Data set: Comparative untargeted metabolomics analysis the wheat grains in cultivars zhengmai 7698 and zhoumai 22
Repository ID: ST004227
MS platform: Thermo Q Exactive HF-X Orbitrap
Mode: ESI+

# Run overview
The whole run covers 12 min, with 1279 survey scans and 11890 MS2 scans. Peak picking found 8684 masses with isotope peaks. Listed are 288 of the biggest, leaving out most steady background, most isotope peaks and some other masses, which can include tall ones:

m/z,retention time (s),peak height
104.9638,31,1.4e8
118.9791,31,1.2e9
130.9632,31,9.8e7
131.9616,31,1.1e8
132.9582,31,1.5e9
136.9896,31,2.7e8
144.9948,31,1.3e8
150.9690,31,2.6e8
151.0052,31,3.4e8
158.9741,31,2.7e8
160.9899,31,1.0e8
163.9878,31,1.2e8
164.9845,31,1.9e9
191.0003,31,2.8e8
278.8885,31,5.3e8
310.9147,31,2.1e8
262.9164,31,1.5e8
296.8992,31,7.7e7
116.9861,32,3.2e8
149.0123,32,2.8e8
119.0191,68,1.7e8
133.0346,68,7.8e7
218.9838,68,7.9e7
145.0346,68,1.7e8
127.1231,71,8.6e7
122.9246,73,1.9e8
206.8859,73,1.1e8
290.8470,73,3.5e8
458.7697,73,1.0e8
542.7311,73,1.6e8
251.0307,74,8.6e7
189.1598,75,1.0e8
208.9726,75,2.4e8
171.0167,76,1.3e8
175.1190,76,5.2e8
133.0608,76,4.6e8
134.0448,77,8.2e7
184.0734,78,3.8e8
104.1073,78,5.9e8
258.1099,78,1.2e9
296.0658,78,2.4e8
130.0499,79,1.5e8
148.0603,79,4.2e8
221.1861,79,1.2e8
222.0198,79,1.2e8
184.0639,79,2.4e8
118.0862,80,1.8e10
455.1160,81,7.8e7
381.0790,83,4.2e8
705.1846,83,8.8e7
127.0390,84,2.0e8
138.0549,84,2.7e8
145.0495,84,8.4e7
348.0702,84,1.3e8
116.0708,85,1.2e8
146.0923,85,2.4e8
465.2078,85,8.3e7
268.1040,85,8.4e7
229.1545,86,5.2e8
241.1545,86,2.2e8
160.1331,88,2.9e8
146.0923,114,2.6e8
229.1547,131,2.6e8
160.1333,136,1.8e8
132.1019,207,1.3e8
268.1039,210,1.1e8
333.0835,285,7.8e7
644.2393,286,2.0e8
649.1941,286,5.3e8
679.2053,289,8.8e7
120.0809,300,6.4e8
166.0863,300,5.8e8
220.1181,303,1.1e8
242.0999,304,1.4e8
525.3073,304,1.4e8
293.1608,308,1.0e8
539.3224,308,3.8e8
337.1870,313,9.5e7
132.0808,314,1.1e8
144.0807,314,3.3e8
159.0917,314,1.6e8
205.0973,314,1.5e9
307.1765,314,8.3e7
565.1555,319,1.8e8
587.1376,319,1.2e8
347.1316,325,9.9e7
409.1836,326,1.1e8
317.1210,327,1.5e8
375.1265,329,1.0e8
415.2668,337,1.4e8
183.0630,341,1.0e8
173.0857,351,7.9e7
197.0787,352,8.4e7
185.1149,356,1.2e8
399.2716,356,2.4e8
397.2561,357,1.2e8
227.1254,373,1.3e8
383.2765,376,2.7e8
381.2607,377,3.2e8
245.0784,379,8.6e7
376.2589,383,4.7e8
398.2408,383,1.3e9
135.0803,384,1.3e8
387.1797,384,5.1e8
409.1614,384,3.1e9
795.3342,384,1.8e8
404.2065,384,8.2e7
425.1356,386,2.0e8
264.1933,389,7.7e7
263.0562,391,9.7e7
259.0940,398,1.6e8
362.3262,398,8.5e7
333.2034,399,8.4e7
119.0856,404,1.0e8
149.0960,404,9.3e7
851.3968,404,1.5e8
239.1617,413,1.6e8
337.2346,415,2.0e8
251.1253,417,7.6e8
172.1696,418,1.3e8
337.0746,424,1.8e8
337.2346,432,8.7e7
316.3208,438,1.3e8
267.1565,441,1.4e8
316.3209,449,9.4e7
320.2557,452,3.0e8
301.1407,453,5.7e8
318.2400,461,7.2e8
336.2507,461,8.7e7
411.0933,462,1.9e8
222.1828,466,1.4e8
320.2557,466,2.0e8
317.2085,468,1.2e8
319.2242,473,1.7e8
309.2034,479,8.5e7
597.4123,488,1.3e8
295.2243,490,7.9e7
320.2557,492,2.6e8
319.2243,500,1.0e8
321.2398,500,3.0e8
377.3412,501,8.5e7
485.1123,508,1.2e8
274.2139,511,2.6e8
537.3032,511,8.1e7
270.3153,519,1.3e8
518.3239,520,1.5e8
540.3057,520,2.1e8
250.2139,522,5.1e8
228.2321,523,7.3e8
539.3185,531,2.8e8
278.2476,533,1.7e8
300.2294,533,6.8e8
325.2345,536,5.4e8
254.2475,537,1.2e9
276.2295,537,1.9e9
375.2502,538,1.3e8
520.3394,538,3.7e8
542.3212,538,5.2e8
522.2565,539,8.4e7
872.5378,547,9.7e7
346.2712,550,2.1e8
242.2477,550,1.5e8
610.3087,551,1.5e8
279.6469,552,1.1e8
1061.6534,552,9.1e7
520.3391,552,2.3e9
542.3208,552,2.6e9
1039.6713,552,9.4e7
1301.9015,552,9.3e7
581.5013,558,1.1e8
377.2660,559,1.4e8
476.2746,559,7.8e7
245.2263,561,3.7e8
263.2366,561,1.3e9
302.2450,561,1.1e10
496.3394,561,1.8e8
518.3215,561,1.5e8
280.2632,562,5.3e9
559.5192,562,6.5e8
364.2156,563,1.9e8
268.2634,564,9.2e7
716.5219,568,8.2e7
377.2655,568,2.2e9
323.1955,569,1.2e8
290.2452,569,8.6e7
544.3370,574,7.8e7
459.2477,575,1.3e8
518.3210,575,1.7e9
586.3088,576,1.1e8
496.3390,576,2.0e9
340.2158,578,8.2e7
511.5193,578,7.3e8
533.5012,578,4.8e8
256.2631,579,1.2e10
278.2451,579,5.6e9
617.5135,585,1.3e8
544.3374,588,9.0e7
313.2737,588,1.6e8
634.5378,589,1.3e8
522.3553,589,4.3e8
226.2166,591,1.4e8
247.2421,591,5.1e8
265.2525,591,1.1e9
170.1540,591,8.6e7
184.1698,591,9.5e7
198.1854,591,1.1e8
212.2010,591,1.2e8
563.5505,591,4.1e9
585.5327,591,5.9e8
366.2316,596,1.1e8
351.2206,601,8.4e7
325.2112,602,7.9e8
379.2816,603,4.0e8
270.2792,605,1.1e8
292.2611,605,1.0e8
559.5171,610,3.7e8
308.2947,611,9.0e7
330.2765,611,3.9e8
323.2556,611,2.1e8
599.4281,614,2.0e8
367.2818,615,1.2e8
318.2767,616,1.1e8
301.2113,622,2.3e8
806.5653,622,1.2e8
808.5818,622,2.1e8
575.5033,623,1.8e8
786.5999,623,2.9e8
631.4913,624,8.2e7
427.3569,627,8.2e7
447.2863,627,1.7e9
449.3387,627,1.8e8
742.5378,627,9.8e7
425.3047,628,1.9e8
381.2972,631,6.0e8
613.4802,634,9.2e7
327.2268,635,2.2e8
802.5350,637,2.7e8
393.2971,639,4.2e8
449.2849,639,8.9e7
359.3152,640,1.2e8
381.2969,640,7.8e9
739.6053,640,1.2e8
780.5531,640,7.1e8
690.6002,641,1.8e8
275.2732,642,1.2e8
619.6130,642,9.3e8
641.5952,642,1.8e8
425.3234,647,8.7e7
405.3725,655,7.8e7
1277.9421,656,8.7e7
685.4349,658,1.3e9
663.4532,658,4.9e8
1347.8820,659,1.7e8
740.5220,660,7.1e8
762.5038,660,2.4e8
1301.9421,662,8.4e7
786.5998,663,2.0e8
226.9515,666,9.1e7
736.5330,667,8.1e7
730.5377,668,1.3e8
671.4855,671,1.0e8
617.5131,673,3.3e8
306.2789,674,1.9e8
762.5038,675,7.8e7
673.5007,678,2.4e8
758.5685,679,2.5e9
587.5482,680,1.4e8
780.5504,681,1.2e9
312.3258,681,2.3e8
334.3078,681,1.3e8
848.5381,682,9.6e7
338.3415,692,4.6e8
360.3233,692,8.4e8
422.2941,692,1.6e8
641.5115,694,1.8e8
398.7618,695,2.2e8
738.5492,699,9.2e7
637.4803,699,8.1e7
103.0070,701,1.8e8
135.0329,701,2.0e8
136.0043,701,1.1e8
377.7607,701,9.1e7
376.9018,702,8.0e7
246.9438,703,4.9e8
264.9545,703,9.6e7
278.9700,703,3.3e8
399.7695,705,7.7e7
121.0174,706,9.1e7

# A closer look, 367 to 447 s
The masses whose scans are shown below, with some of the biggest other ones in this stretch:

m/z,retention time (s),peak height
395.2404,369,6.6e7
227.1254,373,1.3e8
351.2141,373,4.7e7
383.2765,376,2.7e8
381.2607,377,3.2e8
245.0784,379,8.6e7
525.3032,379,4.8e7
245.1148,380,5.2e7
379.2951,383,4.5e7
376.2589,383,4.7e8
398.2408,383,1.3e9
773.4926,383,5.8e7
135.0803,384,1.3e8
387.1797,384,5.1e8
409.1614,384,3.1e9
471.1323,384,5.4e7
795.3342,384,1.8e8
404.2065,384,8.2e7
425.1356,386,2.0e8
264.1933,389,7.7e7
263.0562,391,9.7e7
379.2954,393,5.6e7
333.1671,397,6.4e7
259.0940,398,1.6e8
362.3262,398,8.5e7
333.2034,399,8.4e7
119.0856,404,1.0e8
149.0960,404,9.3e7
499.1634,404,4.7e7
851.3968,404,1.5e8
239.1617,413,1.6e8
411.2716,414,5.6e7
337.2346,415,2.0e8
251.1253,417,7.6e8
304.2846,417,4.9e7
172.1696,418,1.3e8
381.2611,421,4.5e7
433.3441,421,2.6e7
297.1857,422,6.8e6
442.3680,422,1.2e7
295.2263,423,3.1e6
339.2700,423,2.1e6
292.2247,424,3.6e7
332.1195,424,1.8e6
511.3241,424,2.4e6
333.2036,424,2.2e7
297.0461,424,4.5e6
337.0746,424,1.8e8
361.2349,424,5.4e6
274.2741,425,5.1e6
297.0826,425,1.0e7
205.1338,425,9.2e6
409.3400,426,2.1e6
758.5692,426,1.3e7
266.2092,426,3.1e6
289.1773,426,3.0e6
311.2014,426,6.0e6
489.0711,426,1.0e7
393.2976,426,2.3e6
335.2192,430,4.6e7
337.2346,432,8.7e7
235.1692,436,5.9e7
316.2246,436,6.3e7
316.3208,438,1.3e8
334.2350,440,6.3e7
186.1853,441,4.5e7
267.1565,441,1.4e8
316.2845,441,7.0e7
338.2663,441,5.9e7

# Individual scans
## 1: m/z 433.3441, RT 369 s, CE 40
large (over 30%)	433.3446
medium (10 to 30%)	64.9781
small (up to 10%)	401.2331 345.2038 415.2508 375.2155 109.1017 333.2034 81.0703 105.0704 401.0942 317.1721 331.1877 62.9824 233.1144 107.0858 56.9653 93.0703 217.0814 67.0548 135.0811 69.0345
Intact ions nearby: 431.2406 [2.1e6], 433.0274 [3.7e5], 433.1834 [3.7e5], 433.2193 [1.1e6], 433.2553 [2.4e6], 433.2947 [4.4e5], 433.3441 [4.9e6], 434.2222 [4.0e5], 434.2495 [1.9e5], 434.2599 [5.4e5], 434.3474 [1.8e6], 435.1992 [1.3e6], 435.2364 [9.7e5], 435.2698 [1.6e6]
Composition C29H46NaO+; not identified further. This ion alone may not settle the call.

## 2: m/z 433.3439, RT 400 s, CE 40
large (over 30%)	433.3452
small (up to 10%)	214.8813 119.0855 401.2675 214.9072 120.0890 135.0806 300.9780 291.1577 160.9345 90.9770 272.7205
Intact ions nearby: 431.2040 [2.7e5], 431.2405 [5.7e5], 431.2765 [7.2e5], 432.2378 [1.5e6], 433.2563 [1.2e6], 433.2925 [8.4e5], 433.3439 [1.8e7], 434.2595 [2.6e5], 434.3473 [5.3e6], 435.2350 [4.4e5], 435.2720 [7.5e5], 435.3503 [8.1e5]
Composition C29H46NaO+; not identified further. This ion alone may not settle the call.

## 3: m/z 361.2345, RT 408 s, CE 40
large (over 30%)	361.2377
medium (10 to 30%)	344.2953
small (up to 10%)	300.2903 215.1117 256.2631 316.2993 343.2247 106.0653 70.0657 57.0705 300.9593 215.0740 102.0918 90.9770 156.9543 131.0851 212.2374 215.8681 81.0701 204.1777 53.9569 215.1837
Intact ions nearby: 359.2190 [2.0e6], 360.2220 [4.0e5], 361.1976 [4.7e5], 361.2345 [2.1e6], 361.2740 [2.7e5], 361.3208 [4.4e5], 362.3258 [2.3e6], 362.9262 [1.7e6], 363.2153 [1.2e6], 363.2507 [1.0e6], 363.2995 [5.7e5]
Mass differences fit H2O to 343.2247. By mass alone: 106.0653 C7H8N+, 102.0918 C5H12NO+, 81.0701 C6H9+, 70.0657 C4H8N+, 57.0705 C4H9+.

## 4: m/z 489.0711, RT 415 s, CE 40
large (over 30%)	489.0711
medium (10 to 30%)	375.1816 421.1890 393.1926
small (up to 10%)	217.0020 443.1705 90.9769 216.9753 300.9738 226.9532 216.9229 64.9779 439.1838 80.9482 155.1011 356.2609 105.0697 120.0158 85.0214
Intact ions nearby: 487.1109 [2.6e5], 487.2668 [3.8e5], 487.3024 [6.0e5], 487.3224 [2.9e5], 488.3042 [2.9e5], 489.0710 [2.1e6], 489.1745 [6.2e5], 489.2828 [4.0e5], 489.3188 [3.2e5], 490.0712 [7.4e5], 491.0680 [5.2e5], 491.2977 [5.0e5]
Likely inorganic or metal-containing ion. A better scan would help confirm this. Confidence 0.78.

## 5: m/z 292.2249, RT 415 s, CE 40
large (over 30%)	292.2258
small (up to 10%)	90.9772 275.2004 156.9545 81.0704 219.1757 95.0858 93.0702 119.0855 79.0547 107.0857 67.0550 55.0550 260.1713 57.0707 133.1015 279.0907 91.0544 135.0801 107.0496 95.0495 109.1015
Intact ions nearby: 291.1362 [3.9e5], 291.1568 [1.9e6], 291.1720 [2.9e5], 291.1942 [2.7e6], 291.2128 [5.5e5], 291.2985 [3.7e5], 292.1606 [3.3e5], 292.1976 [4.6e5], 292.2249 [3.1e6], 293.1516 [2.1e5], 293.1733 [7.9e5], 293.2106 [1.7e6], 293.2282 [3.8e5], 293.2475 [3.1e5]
Best ion formula, uncertain: C16H31NNaO2+. This ion alone may not settle the call. Confidence 0.67.
Annotated peaks: m/z 292.2258 C16H31NNaO2+ precursor | m/z 219.1757 C15H23O+ | m/z 135.0801 C9H11O+ | m/z 133.1015 C10H13+ | m/z 119.0855 C9H11+ | m/z 109.1015 C8H13+ (C8H18NNaO2 lost) | m/z 107.0857 C8H11+ | m/z 107.0496 C7H7O+ | m/z 95.0858 C7H11+ (C9H20NNaO2 lost) | m/z 95.0495 C6H7O+ | m/z 93.0702 C7H9+ | m/z 91.0544 C7H7+ | m/z 81.0704 C6H9+ | m/z 79.0547 C6H7+ | m/z 67.0550 C5H7+ | m/z 57.0707 C4H9+ | m/z 55.0550 C4H7+

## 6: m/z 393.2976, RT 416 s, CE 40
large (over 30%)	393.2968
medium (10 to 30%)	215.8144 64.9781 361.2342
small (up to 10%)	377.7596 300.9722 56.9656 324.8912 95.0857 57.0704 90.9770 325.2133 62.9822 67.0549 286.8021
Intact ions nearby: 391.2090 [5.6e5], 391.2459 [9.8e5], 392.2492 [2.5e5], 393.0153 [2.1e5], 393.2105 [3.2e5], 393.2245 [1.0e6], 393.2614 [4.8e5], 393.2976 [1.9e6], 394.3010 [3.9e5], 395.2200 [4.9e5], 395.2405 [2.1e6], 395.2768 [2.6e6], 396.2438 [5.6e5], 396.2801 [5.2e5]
By mass alone: 95.0857 C7H11+, 67.0549 C5H7+, 57.0704 C4H9+. The spectrum may be mixed.

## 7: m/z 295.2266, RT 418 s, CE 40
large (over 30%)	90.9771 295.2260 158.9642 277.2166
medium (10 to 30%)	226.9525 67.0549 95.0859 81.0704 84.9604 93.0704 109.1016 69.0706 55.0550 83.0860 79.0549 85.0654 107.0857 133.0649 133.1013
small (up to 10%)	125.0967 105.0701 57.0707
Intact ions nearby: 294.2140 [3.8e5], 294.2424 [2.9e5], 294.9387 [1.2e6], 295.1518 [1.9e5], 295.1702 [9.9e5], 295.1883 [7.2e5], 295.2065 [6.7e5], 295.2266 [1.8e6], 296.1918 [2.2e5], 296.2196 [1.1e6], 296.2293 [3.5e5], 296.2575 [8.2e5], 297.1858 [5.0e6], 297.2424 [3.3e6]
C18H31O3+; most likely C18H30O3 as [M+H]+. No structure assigned. Confidence 0.76. The spectrum may be mixed.
Annotated peaks: m/z 295.2260 C18H31O3+ precursor | m/z 277.2166 C18H29O2+ (H2O lost) | m/z 133.1013 C10H13+ (C8H18O3 lost) | m/z 133.0649 C9H9O+ | m/z 125.0967 C8H13O+ (C10H18O2 lost) | m/z 109.1016 C8H13+ (C10H18O3 lost) | m/z 107.0857 C8H11+ (C10H20O3 lost) | m/z 105.0701 C8H9+ (C10H22O3 lost) | m/z 95.0859 C7H11+ | m/z 93.0704 C7H9+ | m/z 85.0654 C5H9O+ | m/z 83.0860 C6H11+ | m/z 81.0704 C6H9+ | m/z 79.0549 C6H7+ | m/z 69.0706 C5H9+ | m/z 67.0549 C5H7+ | m/z 57.0707 C4H9+ | m/z 55.0550 C4H7+

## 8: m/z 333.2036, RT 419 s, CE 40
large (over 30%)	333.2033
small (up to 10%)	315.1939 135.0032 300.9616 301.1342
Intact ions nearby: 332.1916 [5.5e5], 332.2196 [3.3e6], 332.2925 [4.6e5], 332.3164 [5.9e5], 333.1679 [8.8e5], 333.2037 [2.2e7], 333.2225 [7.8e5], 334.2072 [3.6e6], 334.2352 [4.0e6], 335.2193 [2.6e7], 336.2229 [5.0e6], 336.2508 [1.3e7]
Best ion formula, uncertain: C18H30NaO4+. Confidence 0.52.
Annotated peaks: m/z 333.2033 C18H30NaO4+ precursor | m/z 315.1939 C18H28NaO3+ (H2O lost)

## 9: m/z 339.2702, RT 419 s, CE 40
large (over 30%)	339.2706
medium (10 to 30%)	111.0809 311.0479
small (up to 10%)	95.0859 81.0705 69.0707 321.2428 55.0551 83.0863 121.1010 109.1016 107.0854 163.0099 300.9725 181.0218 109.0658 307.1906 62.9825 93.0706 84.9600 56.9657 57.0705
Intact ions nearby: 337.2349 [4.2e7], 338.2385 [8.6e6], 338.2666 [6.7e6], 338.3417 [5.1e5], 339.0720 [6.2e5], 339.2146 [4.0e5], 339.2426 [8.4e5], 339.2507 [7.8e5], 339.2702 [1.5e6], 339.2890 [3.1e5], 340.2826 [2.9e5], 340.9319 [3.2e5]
By mass alone: 121.1010 C9H13+, 111.0809 C7H11O+, 109.1016 C8H13+, 109.0658 C7H9O+, 107.0854 C8H11+, 95.0859 C7H11+, 93.0706 C7H9+, 83.0863 C6H11+, 81.0705 C6H9+, 69.0707 C5H9+, 57.0705 C4H9+, 55.0551 C4H7+. The spectrum may be mixed.

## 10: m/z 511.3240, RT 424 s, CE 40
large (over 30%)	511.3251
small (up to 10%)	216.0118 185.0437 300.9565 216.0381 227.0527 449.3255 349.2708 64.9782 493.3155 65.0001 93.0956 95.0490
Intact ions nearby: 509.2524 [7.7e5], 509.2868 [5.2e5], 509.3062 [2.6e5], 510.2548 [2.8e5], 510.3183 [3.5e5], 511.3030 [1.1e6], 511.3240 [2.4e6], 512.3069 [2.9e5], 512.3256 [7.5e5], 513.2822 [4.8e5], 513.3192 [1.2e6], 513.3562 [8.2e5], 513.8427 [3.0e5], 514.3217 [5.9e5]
Mass differences fit H2O to 493.3155, C6H10O5 to 349.2708.

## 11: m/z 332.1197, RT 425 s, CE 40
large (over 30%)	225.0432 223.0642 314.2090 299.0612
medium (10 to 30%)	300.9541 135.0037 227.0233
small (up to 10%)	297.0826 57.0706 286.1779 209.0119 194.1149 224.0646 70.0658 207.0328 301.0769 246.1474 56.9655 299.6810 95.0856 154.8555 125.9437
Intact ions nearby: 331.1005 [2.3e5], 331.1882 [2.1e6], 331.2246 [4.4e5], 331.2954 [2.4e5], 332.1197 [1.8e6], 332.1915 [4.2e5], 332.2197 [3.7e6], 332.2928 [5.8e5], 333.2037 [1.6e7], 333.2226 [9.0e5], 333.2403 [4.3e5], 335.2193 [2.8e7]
Likely siloxane background ion. Confidence 0.95. The spectrum may be mixed.

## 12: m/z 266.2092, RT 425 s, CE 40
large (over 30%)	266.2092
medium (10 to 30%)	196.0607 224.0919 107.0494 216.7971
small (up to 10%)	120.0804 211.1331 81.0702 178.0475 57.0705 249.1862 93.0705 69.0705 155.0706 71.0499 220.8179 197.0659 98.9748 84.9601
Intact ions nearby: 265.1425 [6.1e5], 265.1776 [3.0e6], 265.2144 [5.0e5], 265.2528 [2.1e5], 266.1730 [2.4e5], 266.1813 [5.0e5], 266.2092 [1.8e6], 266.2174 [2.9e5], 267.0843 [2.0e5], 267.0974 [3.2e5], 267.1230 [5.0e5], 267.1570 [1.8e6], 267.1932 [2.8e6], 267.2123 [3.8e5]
By mass alone: 120.0804 C8H10N+, 71.0499 C4H7O+, 69.0705 C5H9+, 57.0705 C4H9+.

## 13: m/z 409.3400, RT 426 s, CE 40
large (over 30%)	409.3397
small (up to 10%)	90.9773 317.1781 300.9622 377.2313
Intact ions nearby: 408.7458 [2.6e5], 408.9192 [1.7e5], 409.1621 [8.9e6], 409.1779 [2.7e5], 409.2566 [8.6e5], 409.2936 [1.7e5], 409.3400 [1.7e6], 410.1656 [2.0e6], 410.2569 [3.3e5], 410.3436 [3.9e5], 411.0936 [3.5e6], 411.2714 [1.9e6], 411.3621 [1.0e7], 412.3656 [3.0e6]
Composition C22H46N2NaO3+; not identified further. This ion alone may not settle the call. The spectrum may be mixed.

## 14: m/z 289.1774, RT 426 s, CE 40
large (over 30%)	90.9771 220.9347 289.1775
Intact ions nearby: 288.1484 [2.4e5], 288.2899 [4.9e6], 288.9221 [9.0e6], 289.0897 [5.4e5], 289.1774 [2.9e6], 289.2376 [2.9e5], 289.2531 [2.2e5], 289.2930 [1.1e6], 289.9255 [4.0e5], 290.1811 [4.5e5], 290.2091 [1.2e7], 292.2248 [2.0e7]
Best ion formula, uncertain: C16H26NaO3+. This ion alone may not settle the call. Much of the strong signal is not assigned to this ion. The spectrum may be mixed.

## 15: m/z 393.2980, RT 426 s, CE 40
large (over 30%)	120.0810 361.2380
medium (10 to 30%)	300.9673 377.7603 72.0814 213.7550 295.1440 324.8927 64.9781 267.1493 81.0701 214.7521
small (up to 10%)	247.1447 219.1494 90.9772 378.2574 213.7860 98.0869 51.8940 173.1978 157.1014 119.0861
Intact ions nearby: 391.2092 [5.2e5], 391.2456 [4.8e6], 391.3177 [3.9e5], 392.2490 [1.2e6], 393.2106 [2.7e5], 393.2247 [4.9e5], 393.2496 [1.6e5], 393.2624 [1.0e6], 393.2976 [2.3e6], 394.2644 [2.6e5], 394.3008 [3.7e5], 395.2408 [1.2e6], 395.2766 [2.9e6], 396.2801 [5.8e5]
By mass alone: 157.1014 C12H13+, 120.0810 C8H10N+, 119.0861 C9H11+, 81.0701 C6H9+, 72.0814 C4H10N+.

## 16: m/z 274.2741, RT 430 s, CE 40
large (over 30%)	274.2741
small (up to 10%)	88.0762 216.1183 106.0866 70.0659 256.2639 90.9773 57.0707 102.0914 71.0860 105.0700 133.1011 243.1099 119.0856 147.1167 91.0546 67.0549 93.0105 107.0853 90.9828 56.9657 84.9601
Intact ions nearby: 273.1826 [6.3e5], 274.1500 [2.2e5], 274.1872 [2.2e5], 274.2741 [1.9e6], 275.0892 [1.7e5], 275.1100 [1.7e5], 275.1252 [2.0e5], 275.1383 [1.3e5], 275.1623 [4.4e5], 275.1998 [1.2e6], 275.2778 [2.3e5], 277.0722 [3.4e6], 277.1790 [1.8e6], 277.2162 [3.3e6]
Composition C16H36NO2+; not identified further. Confidence 1.00.
Annotated peaks: m/z 274.2741 C16H36NO2+ precursor | m/z 256.2639 C16H34NO+ (H2O lost) | m/z 107.0853 C8H11+ | m/z 71.0860 C5H11+ | m/z 67.0549 C5H7+ | m/z 57.0707 C4H9+

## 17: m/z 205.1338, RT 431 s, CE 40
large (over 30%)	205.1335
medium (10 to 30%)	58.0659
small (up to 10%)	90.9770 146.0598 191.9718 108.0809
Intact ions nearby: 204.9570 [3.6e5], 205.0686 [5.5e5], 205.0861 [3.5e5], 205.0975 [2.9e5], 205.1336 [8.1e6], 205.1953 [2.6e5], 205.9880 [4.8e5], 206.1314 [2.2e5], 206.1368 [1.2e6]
C12H17N2O+; most likely C12H16N2O as [M+H]+. No structure assigned. Confidence 0.93.
Chance of each structure for C12H16N2O [M+H]+: N-Methylcytisine, CN1CC2CC(C1)c1cccc(=O)n1C2 (49%) | other (51%)
Annotated peaks: m/z 205.1335 C12H17N2O+ precursor | m/z 146.0598 C9H8NO+ (C3H9N lost) | m/z 58.0659 C3H8N+ (C9H9NO lost)

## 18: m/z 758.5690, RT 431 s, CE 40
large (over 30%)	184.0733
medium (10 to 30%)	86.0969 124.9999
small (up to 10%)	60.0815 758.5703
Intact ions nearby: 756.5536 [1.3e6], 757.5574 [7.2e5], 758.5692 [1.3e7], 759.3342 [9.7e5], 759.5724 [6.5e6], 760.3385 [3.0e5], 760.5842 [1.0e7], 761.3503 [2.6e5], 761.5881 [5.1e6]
[M+H]+ of PC 34:2, C42H80NO8P (rule-based lipid annotation).
Annotated peaks: m/z 758.5703 C42H81NO8P+ precursor | m/z 184.0733 C5H15NO4P+ | m/z 124.9999 C2H6O4P+ | m/z 86.0969 C5H12N+

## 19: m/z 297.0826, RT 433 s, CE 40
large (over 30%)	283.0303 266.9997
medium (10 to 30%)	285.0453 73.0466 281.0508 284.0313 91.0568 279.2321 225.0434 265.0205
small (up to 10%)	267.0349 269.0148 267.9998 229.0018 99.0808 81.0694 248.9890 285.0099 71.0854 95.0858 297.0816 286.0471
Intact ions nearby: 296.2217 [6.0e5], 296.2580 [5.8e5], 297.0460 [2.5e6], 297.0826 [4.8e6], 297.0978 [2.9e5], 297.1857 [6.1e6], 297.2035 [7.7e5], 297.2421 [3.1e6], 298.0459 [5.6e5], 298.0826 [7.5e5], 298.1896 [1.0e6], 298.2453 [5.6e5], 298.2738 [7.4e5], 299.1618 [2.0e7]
Likely metal adduct ion. A better scan would help confirm this. Confidence 0.78. The spectrum may be mixed.

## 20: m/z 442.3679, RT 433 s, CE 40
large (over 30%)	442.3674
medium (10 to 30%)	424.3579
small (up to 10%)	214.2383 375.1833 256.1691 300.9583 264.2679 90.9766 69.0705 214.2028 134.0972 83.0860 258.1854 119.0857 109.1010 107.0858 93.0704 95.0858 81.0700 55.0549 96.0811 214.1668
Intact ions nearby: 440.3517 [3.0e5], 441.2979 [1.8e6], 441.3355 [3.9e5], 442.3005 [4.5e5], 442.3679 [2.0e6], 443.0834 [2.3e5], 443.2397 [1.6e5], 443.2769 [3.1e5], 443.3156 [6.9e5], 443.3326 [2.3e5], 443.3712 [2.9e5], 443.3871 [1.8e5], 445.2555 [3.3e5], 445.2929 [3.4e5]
Best ion formula, uncertain: C29H48NO2+. Confidence 0.59.
Annotated peaks: m/z 442.3674 C29H48NO2+ precursor | m/z 424.3579 C29H46NO+ (H2O lost) | m/z 258.1854 C17H24NO+ (C12H24O lost) | m/z 256.1691 C17H22NO+ (C12H26O lost) | m/z 134.0972 C9H12N+ | m/z 119.0857 C9H11+ | m/z 109.1010 C8H13+ | m/z 107.0858 C8H11+ | m/z 96.0811 C6H10N+ | m/z 95.0858 C7H11+ | m/z 93.0704 C7H9+ | m/z 83.0860 C6H11+ | m/z 81.0700 C6H9+ | m/z 69.0705 C5H9+ | m/z 55.0549 C4H7+

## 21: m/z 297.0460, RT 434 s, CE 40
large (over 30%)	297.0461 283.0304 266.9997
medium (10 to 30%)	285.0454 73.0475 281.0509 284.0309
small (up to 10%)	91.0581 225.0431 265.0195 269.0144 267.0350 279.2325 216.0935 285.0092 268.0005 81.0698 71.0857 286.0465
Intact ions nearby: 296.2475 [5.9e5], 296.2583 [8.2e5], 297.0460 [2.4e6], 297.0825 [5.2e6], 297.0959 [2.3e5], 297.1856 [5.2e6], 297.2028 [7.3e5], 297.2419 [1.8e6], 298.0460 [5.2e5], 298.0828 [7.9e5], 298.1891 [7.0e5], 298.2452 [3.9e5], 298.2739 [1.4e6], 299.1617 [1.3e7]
Formula candidates: C13H14ClN2O2S+, score 0.69; C10H17O6S2+, score 0.21; C12H14N2O3PS+, score 0.10. If right, neutral C13H13ClN2O2S, [M+H]+. Under C13H14ClN2O2S+: assigned ions: 283.0304 C12H12ClN2O2S+, 269.0144 C11H10ClN2O2S+, 267.0350 C12H12ClN2OS+, 266.9997 C11H8ClN2O2S+, 265.0195 C12H10ClN2OS+, 225.0431 C10H10ClN2O2+. The spectrum may be mixed.

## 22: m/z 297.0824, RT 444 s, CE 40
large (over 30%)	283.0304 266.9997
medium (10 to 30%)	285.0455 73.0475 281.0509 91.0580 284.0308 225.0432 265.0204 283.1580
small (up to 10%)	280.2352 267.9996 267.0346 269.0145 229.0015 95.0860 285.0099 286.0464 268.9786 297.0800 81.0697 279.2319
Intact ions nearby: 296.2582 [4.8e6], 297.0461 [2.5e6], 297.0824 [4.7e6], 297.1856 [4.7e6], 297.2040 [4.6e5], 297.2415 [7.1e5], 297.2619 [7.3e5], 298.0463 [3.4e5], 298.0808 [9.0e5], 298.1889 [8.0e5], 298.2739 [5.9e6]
Likely metal adduct ion. A better scan would help confirm this. Confidence 0.78. The spectrum may be mixed.

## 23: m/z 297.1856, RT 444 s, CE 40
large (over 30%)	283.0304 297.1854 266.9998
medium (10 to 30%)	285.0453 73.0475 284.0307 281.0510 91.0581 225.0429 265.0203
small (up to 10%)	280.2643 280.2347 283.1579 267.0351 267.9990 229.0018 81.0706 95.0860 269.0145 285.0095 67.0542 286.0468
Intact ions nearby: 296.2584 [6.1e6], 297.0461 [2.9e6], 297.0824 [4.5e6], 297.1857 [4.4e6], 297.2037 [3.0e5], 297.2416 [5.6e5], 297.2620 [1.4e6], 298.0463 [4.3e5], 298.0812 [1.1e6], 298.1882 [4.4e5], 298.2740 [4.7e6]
Best ion formula, uncertain: C20H25O2+. The call may need more than this one scan. Much of the strong signal is not assigned to this ion. The spectrum may be mixed.

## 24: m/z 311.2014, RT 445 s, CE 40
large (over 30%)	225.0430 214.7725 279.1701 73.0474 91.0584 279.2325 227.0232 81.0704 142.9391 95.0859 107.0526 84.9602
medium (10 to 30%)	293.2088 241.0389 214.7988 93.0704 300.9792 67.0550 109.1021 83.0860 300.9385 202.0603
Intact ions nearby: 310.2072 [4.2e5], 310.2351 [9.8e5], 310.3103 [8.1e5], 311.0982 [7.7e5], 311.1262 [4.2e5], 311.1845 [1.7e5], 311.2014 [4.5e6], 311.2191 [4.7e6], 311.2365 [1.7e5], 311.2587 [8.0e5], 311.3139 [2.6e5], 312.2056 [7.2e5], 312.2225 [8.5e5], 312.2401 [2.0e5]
By mass alone: 109.1021 C8H13+, 95.0859 C7H11+, 93.0704 C7H9+, 83.0860 C6H11+, 81.0704 C6H9+, 67.0550 C5H7+. The spectrum may be mixed.

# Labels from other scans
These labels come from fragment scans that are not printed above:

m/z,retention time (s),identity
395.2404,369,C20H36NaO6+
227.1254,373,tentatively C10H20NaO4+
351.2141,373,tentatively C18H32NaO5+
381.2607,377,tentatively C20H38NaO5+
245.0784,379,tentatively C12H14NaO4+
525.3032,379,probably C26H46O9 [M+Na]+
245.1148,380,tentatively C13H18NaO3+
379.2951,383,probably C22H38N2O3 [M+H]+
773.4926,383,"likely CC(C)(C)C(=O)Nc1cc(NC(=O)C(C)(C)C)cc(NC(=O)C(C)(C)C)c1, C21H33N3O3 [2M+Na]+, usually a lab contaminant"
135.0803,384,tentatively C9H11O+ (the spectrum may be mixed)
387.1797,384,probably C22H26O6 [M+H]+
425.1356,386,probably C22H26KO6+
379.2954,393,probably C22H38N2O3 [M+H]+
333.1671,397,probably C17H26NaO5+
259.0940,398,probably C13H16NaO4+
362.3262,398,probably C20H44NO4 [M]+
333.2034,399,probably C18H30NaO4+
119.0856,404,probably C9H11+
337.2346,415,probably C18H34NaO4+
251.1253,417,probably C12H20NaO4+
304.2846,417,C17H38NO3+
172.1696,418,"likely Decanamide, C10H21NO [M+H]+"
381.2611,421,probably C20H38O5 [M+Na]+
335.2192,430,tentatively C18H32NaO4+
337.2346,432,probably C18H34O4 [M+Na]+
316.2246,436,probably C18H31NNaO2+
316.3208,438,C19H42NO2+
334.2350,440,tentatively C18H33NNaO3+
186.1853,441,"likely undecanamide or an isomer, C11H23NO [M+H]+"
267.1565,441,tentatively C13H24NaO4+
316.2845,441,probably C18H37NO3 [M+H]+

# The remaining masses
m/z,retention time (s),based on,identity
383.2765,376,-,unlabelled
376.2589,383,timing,"probably [M+H]+ of the molecule that gives 773.4926 (C21H33N3O3), usually a lab contaminant"
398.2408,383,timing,"probably [M+Na]+ of the molecule that gives 773.4926 (C21H33N3O3), usually a lab contaminant"
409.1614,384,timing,probably [M+Na]+ of the molecule that gives 387.1797 (C22H26O6)
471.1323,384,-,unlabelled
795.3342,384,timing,probably [2M+Na]+ of the molecule that gives 387.1797 (C22H26O6)
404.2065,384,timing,probably [M+NH4]+ of the molecule that gives 387.1797 (C22H26O6)
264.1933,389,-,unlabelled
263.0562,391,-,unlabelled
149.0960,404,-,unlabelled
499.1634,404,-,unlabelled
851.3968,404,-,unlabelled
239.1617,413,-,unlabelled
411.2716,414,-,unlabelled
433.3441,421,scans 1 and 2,probably C29H46NaO+
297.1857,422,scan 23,tentatively C20H25O2+ (the spectrum may be mixed)
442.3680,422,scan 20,tentatively C29H48NO2+
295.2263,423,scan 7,probably C18H30O3 [M+H]+ (the spectrum may be mixed)
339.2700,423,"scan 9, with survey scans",probably an isotope peak of 338.2665
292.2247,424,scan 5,tentatively C16H31NNaO2+
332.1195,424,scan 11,probably a siloxane background ion
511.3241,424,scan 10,unlabelled
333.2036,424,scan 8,tentatively C18H30NaO4+
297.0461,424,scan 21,unlabelled
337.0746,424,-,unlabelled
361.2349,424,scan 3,unlabelled
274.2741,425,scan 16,C16H36NO2+
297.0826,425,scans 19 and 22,probably a metal adduct ion
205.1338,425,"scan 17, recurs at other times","probably C12H16N2O [M+H]+ (perhaps background, or a peak's tail)"
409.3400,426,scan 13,probably C22H46N2NaO3+ (the spectrum may be mixed)
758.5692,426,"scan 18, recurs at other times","PC 34:2, C42H80NO8P [M+H]+ (perhaps background, or a peak's tail)"
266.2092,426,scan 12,unlabelled
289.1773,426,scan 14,tentatively C16H26NaO3+ (the spectrum may be mixed)
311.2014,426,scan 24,unlabelled
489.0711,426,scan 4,probably an inorganic or metal-containing ion
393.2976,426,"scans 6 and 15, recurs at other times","unlabelled (perhaps background, or a peak's tail)"
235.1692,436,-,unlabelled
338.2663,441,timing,probably [M+Na]+ of the molecule that gives 316.2845 (C18H37NO3)

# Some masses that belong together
- At 383 s, 3 masses probably come from one molecule, likely CC(C)(C)C(=O)Nc1cc(NC(=O)C(C)(C)C)cc(NC(=O)C(C)(C)C)c1 (C21H33N3O3), usually a lab contaminant: 773.4926 [2M+Na]+, 376.2589 [M+H]+ and 398.2408 [M+Na]+.
- At 384 s, 4 masses probably come from one molecule, C22H26O6: 387.1797 [M+H]+, 409.1614 [M+Na]+, 404.2065 [M+NH4]+ and 795.3342 [2M+Na]+.
- At 441 s, 2 masses probably come from one molecule, C18H37NO3: 316.2845 [M+H]+ and 338.2663 [M+Na]+.